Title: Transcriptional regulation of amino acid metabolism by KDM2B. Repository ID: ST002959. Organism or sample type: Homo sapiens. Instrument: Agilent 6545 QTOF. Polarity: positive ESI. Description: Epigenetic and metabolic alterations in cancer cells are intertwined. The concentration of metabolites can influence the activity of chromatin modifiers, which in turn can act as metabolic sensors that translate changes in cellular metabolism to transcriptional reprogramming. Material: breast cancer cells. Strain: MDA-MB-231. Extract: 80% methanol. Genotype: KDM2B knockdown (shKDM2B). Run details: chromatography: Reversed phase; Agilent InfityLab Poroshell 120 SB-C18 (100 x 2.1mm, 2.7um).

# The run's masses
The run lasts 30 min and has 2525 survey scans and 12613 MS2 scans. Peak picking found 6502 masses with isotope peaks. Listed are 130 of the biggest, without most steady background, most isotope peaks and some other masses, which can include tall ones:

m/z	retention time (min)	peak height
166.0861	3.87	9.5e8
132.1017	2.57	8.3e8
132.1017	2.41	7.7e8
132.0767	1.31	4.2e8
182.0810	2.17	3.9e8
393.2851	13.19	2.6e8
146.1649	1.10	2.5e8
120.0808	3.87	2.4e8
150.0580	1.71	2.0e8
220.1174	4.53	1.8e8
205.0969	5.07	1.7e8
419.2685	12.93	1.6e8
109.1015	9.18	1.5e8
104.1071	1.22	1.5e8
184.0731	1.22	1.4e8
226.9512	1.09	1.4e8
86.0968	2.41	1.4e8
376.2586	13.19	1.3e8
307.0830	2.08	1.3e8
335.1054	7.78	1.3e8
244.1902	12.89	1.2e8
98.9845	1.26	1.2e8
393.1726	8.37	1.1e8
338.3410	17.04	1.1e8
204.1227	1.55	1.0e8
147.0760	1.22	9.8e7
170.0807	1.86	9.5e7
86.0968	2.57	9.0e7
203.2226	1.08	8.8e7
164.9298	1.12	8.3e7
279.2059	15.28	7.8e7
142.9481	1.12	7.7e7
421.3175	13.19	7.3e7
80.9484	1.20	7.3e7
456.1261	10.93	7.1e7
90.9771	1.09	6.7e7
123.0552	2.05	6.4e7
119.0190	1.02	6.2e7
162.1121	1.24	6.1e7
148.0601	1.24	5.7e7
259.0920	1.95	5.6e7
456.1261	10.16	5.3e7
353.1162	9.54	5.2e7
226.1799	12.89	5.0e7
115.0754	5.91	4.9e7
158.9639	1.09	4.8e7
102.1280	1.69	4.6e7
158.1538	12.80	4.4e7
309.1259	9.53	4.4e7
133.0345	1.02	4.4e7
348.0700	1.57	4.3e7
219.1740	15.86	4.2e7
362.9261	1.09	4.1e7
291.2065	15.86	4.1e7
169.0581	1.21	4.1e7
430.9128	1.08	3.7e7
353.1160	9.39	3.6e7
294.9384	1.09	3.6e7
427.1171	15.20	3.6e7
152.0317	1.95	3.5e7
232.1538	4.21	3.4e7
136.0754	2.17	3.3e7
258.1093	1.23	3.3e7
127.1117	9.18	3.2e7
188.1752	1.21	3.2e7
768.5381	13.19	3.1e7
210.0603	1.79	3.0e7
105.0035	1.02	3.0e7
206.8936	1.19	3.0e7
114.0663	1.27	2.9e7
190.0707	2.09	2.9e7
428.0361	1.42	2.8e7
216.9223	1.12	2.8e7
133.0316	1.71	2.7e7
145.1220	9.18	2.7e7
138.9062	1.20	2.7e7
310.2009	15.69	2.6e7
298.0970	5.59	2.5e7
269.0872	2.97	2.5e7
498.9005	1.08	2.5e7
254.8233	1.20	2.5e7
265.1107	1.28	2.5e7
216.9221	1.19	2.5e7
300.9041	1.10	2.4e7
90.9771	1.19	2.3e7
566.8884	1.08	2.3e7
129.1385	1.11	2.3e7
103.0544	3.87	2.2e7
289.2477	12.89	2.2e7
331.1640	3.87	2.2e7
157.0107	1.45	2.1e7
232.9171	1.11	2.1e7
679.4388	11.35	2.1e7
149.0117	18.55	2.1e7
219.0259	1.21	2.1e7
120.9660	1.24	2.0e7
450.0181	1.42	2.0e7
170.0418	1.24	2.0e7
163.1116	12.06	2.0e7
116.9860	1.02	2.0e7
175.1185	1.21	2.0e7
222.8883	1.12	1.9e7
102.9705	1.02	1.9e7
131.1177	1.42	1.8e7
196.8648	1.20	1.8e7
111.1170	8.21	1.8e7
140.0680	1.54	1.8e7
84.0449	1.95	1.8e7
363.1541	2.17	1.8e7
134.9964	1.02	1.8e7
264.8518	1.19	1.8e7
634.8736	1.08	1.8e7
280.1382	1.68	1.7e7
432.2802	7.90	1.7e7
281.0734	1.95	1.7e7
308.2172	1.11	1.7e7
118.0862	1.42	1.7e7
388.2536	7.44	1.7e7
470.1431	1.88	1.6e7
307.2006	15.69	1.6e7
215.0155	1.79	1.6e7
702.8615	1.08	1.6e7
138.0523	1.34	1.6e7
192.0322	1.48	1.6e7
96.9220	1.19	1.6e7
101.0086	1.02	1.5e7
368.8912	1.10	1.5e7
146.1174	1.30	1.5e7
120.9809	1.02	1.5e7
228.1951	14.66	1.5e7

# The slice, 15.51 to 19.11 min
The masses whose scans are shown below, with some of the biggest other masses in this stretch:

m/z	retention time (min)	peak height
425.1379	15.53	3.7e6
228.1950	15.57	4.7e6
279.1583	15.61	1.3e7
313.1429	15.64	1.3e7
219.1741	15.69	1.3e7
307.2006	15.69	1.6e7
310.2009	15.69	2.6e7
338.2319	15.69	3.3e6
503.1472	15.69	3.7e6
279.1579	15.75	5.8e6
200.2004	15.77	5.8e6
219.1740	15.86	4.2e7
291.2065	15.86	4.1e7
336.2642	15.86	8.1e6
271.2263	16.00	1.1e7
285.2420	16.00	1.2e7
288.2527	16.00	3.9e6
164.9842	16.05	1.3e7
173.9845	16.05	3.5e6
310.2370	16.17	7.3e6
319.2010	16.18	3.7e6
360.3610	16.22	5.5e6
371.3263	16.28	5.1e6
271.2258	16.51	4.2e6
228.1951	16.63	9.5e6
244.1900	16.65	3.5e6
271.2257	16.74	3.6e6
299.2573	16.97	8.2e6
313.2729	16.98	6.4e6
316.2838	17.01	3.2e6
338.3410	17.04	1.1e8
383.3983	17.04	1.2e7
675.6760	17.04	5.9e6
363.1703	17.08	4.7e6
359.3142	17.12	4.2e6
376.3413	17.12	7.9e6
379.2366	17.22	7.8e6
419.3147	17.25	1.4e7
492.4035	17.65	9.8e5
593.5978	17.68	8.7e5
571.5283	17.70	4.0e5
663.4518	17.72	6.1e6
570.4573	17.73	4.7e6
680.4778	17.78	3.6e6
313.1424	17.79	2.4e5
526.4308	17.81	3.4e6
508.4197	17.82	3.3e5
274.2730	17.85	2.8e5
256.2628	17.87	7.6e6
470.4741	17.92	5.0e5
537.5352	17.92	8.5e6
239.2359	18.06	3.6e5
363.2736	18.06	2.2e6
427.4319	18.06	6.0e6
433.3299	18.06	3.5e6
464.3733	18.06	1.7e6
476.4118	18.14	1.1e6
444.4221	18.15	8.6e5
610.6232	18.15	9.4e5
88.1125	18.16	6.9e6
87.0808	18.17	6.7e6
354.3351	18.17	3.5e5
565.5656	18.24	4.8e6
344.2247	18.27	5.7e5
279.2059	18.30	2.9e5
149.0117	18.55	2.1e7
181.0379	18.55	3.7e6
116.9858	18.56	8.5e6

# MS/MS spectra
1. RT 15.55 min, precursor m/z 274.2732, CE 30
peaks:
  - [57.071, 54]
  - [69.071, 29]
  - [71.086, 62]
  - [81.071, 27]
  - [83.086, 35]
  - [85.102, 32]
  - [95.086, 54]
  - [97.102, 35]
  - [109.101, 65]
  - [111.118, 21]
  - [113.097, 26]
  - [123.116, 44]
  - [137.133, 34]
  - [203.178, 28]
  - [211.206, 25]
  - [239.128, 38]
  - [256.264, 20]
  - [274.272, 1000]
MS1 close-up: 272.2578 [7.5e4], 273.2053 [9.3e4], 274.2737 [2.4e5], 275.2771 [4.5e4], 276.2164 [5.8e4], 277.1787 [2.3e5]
Mass differences fit H2O to 256.264. Fragments with one fitting formula: 85.102 C6H13+, 71.086 C5H11+, 69.071 C5H9+.

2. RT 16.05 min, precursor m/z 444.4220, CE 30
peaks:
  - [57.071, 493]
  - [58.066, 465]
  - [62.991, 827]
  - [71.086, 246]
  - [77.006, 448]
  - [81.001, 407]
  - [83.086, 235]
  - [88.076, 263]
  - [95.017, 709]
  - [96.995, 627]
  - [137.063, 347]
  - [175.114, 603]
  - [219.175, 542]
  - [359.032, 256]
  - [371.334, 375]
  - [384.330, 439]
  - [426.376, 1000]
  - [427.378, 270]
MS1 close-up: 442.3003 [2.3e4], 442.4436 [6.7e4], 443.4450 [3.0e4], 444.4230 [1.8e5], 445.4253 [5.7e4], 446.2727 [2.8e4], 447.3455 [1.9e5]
Fragments with one fitting formula: 88.076 C4H10NO+, 83.086 C6H11+, 71.086 C5H11+.

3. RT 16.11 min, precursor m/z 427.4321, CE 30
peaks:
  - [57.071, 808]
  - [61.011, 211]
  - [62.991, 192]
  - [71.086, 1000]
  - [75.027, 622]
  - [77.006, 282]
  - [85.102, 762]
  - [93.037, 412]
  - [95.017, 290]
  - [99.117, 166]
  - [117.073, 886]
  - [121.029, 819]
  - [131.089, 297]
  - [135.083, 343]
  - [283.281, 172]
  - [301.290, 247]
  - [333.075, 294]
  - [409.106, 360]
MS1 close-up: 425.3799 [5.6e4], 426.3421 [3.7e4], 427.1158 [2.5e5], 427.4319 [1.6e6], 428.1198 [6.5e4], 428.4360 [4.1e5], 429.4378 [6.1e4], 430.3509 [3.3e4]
Fragments with one fitting formula: 99.117 C7H15+, 85.102 C6H13+, 71.086 C5H11+.

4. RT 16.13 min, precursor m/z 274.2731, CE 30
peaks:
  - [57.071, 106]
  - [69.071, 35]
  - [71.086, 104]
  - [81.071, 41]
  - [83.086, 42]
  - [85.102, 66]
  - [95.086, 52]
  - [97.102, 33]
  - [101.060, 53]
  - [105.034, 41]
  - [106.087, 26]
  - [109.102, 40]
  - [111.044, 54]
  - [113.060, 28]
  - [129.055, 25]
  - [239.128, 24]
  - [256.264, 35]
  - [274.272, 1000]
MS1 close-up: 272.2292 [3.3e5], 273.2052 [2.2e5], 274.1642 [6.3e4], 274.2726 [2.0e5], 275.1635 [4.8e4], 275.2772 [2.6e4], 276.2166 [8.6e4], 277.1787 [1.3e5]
Mass differences fit H2O to 256.264. Fragments with one fitting formula: 106.087 C4H12NO2+, 85.102 C6H13+, 71.086 C5H11+, 69.071 C5H9+.

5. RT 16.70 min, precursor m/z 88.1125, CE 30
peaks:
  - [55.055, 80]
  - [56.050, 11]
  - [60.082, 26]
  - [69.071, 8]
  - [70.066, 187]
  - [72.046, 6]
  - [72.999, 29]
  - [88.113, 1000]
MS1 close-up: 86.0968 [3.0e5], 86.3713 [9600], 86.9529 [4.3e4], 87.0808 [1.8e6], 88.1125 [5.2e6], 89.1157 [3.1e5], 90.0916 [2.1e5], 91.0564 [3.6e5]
Mass differences fit C2H4 to 60.082.

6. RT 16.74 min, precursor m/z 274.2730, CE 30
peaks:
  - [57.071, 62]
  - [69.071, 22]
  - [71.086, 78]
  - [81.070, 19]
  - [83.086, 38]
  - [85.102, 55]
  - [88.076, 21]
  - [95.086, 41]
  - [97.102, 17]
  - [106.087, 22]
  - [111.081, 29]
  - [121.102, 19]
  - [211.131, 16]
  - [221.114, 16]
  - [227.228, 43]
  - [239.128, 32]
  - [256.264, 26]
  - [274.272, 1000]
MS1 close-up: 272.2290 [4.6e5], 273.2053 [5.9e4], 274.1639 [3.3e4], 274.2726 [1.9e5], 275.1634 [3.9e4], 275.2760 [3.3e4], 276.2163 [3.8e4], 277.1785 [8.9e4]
Mass differences fit H2O to 256.264. Fragments with one fitting formula: 106.087 C4H12NO2+, 88.076 C4H10NO+, 85.102 C6H13+, 71.086 C5H11+, 69.071 C5H9+.

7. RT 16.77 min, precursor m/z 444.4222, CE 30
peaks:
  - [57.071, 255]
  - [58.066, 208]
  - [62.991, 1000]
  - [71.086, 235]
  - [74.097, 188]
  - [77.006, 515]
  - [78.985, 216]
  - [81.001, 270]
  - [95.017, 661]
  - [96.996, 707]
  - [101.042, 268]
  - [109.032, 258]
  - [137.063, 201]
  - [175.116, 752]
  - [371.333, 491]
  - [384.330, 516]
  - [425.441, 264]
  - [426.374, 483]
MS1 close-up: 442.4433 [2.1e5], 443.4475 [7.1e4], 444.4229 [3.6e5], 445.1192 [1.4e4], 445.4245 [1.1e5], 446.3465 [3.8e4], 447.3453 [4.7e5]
Fragments with one fitting formula: 74.097 C4H12N+, 71.086 C5H11+.

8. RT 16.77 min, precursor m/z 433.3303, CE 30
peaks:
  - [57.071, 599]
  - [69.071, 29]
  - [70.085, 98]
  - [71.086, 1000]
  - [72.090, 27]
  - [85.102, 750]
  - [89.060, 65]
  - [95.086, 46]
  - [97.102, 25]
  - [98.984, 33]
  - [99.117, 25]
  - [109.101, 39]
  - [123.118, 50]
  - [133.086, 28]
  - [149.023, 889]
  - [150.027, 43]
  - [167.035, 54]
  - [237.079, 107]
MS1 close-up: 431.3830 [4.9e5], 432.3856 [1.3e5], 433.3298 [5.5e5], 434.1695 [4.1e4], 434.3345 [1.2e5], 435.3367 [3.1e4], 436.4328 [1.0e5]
C27H45O4+; most likely C27H44O4 as [M+H]+. No structure assigned.
Fragment ions: 167.035 C8H7O4+ | 149.023 C8H5O3+ | 123.118 C9H15+ | 95.086 C7H11+ | 85.102 C6H13+ | 71.086 C5H11+ | 57.071 C4H9+
Possible structures for C27H44O4 [M+H]+ (probability): 14% CC(C)CCCCCCCOC(=O)c1ccccc1C(=O)OCCCCCCC(C)C | 9% 2-O-decyl 1-O-nonyl benzene-1,2-dicarboxylate, CCCCCCCCCCOC(=O)c1ccccc1C(=O)OCCCCCCCCC | 77% none of these

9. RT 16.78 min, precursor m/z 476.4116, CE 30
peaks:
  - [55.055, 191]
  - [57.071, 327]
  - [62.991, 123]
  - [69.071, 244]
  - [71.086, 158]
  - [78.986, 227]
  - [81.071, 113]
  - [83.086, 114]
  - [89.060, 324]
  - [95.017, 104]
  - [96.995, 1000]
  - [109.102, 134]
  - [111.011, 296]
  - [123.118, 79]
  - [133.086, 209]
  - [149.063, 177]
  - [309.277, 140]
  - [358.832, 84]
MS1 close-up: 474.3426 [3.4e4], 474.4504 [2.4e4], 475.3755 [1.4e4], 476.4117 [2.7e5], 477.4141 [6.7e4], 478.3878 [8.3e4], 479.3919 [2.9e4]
Fragments with one fitting formula: 133.086 C6H13O3+, 89.060 C4H9O2+, 83.086 C6H11+, 81.071 C6H9+, 71.086 C5H11+, 69.071 C5H9+. Commonly read as 133.086 (polyethylene glycol unit), 89.060 (polyethylene glycol unit), though other structures fit.

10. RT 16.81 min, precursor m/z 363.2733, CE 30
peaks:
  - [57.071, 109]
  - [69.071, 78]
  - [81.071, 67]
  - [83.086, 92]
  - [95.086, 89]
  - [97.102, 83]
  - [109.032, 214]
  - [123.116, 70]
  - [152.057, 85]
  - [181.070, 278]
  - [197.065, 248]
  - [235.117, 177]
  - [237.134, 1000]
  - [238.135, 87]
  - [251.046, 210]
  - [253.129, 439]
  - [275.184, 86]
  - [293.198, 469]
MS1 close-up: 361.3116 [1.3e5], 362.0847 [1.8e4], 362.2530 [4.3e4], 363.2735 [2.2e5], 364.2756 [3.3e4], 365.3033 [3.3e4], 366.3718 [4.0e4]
Tentative composition C18H36N4NaO2+. This ion alone may not settle the call. Much of the strong signal is not assigned to this ion.

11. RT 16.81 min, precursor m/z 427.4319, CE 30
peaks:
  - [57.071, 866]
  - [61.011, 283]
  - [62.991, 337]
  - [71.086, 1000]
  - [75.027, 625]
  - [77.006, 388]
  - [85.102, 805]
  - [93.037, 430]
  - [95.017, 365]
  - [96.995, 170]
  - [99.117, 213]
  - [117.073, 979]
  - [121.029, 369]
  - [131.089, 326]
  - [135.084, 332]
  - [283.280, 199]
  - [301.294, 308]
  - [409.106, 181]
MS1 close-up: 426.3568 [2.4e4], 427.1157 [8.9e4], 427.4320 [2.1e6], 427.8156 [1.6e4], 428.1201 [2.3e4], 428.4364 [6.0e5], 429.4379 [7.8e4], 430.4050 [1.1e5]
Fragments with one fitting formula: 99.117 C7H15+, 85.102 C6H13+, 71.086 C5H11+.

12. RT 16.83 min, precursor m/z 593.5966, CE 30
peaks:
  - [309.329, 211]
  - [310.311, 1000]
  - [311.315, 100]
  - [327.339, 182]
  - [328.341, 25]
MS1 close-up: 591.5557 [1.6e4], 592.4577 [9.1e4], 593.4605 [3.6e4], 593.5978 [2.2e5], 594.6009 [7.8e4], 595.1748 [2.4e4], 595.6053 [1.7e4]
[M+H]+ of C38H76N2O2; probably CCCCCCCCCCCCCCCCCC(=O)NCCNC(=O)CCCCCCCCCCCCCCCCC or a near isomer. Class: Fatty Acyls.
Fragment ions: 310.311 C20H40NO+

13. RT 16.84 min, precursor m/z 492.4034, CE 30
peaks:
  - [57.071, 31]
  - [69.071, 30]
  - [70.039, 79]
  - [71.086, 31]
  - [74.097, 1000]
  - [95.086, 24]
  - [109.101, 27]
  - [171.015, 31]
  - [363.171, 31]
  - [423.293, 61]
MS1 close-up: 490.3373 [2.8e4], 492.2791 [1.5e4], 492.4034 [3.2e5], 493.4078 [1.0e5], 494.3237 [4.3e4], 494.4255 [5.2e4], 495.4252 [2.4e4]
Tentative composition C30H54NO4+.

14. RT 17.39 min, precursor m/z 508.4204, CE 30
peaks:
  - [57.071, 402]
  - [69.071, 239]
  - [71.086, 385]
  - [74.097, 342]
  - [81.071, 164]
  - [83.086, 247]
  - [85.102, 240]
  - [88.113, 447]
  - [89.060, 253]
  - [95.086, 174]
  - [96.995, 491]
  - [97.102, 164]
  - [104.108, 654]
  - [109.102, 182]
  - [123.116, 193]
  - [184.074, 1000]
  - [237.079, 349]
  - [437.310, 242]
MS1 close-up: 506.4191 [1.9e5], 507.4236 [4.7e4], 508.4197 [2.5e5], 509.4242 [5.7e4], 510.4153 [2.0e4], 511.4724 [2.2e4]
Fragments with one fitting formula: 104.108 C5H14NO+, 97.102 C7H13+, 95.086 C7H11+, 89.060 C4H9O2+, 85.102 C6H13+, 83.086 C6H11+, 81.071 C6H9+, 74.097 C4H12N+, 71.086 C5H11+, 69.071 C5H9+. Commonly read as 104.108 (choline), 89.060 (polyethylene glycol unit), though other structures fit.

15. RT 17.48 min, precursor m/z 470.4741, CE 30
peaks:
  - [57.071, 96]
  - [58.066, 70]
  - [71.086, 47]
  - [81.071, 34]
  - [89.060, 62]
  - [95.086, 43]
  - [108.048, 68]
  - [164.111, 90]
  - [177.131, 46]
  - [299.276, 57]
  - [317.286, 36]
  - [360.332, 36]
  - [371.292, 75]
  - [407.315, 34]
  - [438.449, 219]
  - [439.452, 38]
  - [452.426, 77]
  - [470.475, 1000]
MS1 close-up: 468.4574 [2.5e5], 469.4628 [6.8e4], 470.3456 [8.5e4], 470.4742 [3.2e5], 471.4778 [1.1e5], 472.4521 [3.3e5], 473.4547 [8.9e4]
Fragments with one fitting formula: 95.086 C7H11+, 89.060 C4H9O2+, 81.071 C6H9+, 71.086 C5H11+. Commonly read as 89.060 (polyethylene glycol unit), though other structures fit.

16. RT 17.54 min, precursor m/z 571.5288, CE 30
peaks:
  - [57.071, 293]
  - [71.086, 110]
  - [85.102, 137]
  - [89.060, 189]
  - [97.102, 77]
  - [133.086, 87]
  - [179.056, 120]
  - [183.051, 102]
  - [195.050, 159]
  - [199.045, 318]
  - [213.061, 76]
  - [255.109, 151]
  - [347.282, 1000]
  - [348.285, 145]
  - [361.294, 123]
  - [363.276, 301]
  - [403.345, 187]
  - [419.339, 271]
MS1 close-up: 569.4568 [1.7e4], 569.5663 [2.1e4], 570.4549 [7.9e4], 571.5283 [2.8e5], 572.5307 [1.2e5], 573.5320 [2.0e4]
Fragments with one fitting formula: 133.086 C6H13O3+, 97.102 C7H13+, 89.060 C4H9O2+, 85.102 C6H13+, 71.086 C5H11+. Commonly read as 89.060 (polyethylene glycol unit), though other structures fit.

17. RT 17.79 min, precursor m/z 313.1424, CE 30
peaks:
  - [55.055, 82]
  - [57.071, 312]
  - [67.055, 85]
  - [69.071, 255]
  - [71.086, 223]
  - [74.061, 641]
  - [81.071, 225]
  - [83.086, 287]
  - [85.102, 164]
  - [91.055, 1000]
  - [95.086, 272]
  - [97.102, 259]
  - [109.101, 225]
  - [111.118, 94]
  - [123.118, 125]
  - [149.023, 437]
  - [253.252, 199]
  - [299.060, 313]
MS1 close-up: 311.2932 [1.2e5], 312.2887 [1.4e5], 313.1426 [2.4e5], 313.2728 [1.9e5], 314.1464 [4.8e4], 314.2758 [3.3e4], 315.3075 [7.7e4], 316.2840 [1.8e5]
Tentative composition C19H21O4+.
Fragment ions: 123.118 C9H15+ | 111.118 C8H15+ | 109.101 C8H13+ | 97.102 C7H13+ | 95.086 C7H11+ | 91.055 C7H7+ | 85.102 C6H13+ | 83.086 C6H11+ | 81.071 C6H9+ | 71.086 C5H11+ | 69.071 C5H9+ | 67.055 C5H7+ | 57.071 C4H9+ | 55.055 C4H7+
Possible structures for C19H20O4 [M+H]+ (probability): 17% Benzyl butyl phthalate, CCCCOC(=O)c1ccccc1C(=O)OCc1ccccc1 | 83% none of these

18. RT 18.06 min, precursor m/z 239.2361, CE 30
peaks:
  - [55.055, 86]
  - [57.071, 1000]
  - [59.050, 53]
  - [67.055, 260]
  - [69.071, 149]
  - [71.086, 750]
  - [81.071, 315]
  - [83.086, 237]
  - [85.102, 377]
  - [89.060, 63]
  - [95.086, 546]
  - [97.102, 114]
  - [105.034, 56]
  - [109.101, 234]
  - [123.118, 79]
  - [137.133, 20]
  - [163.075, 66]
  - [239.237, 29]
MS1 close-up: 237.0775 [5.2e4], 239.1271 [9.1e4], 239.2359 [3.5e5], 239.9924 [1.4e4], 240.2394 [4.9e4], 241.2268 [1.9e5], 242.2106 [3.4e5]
The ion is C16H31O+.
Fragment ions: 239.237 precursor | 123.118 C9H15+ | 109.101 C8H13+ | 97.102 C7H13+ | 95.086 C7H11+ | 85.102 C6H13+ | 83.086 C6H11+ | 81.071 C6H9+ | 71.086 C5H11+ | 69.071 C5H9+ | 67.055 C5H7+ | 59.050 C3H7O+ | 57.071 C4H9+ | 55.055 C4H7+

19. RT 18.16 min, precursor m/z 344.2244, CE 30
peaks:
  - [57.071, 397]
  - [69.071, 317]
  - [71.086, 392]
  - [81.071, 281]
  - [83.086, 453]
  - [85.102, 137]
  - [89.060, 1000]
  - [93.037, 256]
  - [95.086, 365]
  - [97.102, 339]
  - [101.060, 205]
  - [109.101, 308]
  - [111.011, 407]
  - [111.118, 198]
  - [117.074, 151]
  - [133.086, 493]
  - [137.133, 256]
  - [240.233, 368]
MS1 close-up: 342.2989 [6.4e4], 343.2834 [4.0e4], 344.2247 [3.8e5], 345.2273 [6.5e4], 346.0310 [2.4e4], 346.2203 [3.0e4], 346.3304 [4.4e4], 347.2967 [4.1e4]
Tentative composition C18H34NO3S+.
Fragment ions: 240.233 C15H30NO+ | 137.133 C10H17+ | 117.074 C6H13S+ | 111.118 C8H15+ | 111.011 C2H7O3S+ | 109.101 C8H13+ | 101.060 C5H9O2+ | 97.102 C7H13+ | 95.086 C7H11+ | 93.037 C3H9OS+ | 85.102 C6H13+ | 83.086 C6H11+ | 81.071 C6H9+ | 71.086 C5H11+ | 69.071 C5H9+ | 57.071 C4H9+

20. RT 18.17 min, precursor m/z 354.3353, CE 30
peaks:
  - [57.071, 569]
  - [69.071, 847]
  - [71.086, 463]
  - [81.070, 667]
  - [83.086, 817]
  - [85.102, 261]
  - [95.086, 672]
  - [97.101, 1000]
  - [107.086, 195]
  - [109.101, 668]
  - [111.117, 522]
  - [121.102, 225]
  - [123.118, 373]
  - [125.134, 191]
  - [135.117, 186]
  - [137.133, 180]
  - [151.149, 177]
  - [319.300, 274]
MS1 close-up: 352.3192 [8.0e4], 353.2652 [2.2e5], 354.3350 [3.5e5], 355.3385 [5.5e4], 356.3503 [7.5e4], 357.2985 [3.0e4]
The ion is C22H44NO2+.
Fragment ions: 319.300 C22H39O+ (H2O + NH3 lost) | 151.149 C11H19+ | 137.133 C10H17+ | 135.117 C10H15+ | 125.134 C9H17+ | 123.118 C9H15+ | 121.102 C9H13+ | 111.117 C8H15+ | 109.101 C8H13+ | 107.086 C8H11+ | 97.101 C7H13+ | 95.086 C7H11+ | 85.102 C6H13+ | 83.086 C6H11+ | 81.070 C6H9+ | 71.086 C5H11+ | 69.071 C5H9+ | 57.071 C4H9+

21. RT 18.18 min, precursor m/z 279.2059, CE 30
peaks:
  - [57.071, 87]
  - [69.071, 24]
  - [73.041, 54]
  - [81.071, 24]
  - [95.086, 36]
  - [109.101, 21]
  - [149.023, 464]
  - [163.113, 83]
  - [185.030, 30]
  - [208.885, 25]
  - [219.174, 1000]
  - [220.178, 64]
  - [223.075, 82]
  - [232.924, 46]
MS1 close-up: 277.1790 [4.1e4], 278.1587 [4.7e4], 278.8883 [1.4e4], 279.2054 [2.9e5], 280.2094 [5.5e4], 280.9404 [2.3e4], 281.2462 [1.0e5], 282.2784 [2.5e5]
C16H27N2O2+; most likely C16H26N2O2 as [M+H]+. No structure assigned.
Fragment ions: 219.174 C15H23O+ (CH4N2O lost) | 163.113 C11H15O+ | 73.041 C2H5N2O+ | 57.071 C4H9+
Possible structures for C16H26N2O2 [M+H]+ (probability): 26% (3,5-ditert-butyl-4-hydroxyphenyl)methylurea, CC(C)(C)c1cc(CNC(N)=O)cc(C(C)(C)C)c1O | 12% CN(Cc1cc(C(C)(C)C)c(O)c(C(C)(C)C)c1)N=O (in silico) | 62% none of these

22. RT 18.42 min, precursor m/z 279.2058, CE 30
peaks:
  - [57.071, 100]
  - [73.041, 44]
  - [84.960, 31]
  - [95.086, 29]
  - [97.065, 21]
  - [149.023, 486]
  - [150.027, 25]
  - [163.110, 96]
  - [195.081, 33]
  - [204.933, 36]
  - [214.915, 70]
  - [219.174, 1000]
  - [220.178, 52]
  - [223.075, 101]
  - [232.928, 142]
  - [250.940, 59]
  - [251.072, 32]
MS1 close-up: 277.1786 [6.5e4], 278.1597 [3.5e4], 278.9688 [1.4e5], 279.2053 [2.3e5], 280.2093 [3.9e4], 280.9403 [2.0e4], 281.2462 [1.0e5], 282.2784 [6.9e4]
C16H27N2O2+; most likely C16H26N2O2 as [M+H]+. No structure assigned.
Fragment ions: 219.174 C15H23O+ (CH4N2O lost) | 73.041 C2H5N2O+ | 57.071 C4H9+
Possible structures for C16H26N2O2 [M+H]+ (probability): 26% (3,5-ditert-butyl-4-hydroxyphenyl)methylurea, CC(C)(C)c1cc(CNC(N)=O)cc(C(C)(C)C)c1O | 12% CN(Cc1cc(C(C)(C)C)c(O)c(C(C)(C)C)c1)N=O (in silico) | 62% none of these

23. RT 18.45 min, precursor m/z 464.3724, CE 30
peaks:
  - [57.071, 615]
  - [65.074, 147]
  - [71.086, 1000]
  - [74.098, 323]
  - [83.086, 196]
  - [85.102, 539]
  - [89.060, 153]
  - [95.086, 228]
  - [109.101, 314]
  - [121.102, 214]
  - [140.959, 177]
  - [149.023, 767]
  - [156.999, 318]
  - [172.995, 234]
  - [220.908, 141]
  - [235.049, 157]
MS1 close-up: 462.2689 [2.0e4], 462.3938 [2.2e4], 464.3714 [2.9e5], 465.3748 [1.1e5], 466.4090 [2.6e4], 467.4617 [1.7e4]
The ion is C28H50NO4+.
Fragment ions: 121.102 C9H13+ | 109.101 C8H13+ | 95.086 C7H11+ | 85.102 C6H13+ | 83.086 C6H11+ | 71.086 C5H11+ | 57.071 C4H9+

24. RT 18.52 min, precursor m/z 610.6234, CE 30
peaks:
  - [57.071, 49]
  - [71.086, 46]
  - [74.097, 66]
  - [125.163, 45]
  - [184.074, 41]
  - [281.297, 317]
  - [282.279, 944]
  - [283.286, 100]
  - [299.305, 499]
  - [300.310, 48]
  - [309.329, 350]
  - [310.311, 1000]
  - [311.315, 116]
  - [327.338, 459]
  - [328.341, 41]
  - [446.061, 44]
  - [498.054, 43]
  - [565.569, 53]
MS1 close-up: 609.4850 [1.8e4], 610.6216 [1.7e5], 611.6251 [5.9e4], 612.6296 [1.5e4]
The ion is C38H80N3O2+. This ion alone may not settle the call.
Fragment ions: 565.569 C36H73N2O2+ (C2H7N lost) | 327.338 C20H43N2O+ | 310.311 C20H40NO+ | 282.279 C18H36NO+ | 281.297 C18H37N2+ | 74.097 C4H12N+ | 71.086 C5H11+ | 57.071 C4H9+

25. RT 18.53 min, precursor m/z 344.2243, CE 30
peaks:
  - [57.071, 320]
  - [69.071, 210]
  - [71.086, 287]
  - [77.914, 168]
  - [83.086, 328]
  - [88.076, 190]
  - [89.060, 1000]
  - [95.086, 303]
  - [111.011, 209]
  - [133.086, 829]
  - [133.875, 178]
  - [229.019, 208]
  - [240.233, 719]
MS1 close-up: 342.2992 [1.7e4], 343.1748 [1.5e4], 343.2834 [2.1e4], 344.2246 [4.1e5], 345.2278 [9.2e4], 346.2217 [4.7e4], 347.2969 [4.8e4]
The ion is C18H34NO3S+.
Fragment ions: 240.233 C15H30NO+ | 111.011 C2H7O3S+ | 95.086 C7H11+ | 88.076 C4H10NO+ | 83.086 C6H11+ | 71.086 C5H11+ | 69.071 C5H9+ | 57.071 C4H9+

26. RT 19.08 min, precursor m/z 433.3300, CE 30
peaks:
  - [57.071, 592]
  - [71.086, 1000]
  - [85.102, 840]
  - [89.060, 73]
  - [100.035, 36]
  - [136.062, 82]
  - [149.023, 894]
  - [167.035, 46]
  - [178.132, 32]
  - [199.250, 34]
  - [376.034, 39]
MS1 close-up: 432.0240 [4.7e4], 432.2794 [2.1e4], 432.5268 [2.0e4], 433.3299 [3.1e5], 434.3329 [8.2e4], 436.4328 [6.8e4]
C27H45O4+; most likely C27H44O4 as [M+H]+. No structure assigned.
Fragment ions: 167.035 C8H7O4+ | 149.023 C8H5O3+ | 85.102 C6H13+ | 71.086 C5H11+ | 57.071 C4H9+
Possible structures for C27H44O4 [M+H]+ (probability): 14% CC(C)CCCCCCCOC(=O)c1ccccc1C(=O)OCCCCCCC(C)C | 9% 2-O-decyl 1-O-nonyl benzene-1,2-dicarboxylate, CCCCCCCCCCOC(=O)c1ccccc1C(=O)OCCCCCCCCC | 77% none of these

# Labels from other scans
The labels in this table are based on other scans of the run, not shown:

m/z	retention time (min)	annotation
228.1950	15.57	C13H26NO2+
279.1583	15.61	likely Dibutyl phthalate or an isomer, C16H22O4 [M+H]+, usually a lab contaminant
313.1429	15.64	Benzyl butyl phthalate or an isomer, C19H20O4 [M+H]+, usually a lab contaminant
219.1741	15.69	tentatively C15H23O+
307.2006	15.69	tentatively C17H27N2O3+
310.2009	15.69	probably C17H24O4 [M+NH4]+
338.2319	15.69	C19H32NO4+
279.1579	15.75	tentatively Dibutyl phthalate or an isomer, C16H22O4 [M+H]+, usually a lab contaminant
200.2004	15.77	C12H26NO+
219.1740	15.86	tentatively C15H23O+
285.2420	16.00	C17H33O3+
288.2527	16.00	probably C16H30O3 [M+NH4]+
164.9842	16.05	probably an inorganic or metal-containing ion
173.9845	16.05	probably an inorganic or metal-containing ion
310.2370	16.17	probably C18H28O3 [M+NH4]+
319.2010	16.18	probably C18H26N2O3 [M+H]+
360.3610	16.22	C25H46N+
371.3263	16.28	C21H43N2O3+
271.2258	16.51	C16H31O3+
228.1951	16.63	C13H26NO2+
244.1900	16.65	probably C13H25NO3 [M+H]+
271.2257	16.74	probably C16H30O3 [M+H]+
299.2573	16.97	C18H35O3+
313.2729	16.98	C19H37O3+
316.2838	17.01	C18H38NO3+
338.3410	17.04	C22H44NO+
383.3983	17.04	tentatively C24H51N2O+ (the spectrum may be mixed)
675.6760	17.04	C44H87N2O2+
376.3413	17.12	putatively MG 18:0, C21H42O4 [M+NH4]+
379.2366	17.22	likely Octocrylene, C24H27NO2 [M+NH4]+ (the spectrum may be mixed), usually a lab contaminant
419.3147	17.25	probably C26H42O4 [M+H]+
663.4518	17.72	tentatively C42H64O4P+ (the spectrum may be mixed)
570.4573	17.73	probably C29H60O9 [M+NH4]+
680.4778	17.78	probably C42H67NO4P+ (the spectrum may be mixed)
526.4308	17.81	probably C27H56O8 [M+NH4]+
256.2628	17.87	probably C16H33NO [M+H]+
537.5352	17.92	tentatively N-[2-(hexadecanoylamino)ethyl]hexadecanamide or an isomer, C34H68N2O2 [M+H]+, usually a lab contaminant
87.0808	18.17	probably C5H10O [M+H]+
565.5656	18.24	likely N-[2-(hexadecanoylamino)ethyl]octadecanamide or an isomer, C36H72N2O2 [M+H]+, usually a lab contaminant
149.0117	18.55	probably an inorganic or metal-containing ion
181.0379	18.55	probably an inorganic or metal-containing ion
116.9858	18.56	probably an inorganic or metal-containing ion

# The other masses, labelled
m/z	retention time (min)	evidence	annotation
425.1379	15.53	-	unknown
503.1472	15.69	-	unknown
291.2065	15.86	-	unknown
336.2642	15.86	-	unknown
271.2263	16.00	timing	probably [M+H]+ of the molecule that gives 288.2527 (C16H30O3)
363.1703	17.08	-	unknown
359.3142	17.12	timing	probably [M+H]+ of the molecule that gives 376.3413 (putatively MG 18:0)
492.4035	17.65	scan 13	tentatively C30H54NO4+
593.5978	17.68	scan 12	likely CCCCCCCCCCCCCCCCCC(=O)NCCNC(=O)CCCCCCCCCCCCCCCCC or an isomer, C38H76N2O2 [M+H]+, usually a lab contaminant
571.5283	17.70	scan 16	unknown
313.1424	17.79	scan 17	tentatively C19H21O4+
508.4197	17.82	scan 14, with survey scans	probably an isotope peak of 506.4196
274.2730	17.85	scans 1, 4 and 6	unknown
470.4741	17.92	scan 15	unknown
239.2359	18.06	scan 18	C16H31O+
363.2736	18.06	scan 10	tentatively C18H36N4NaO2+ (the spectrum may be mixed)
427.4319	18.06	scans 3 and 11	unknown
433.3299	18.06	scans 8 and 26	probably C27H44O4 [M+H]+
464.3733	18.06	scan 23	C28H50NO4+
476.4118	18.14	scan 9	unknown
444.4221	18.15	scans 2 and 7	unknown
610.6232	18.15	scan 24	probably C38H80N3O2+
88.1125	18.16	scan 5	unknown
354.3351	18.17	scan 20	C22H44NO2+
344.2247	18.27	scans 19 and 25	tentatively C18H34NO3S+
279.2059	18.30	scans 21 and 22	probably C16H26N2O2 [M+H]+

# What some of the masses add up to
- At 16.00 min, 2 masses probably come from one molecule, C16H30O3: 288.2527 [M+NH4]+ and 271.2263 [M+H]+.
- At 17.12 min, 2 masses probably come from one molecule, putatively MG 18:0 (C21H42O4): 376.3413 [M+NH4]+ and 359.3142 [M+H]+.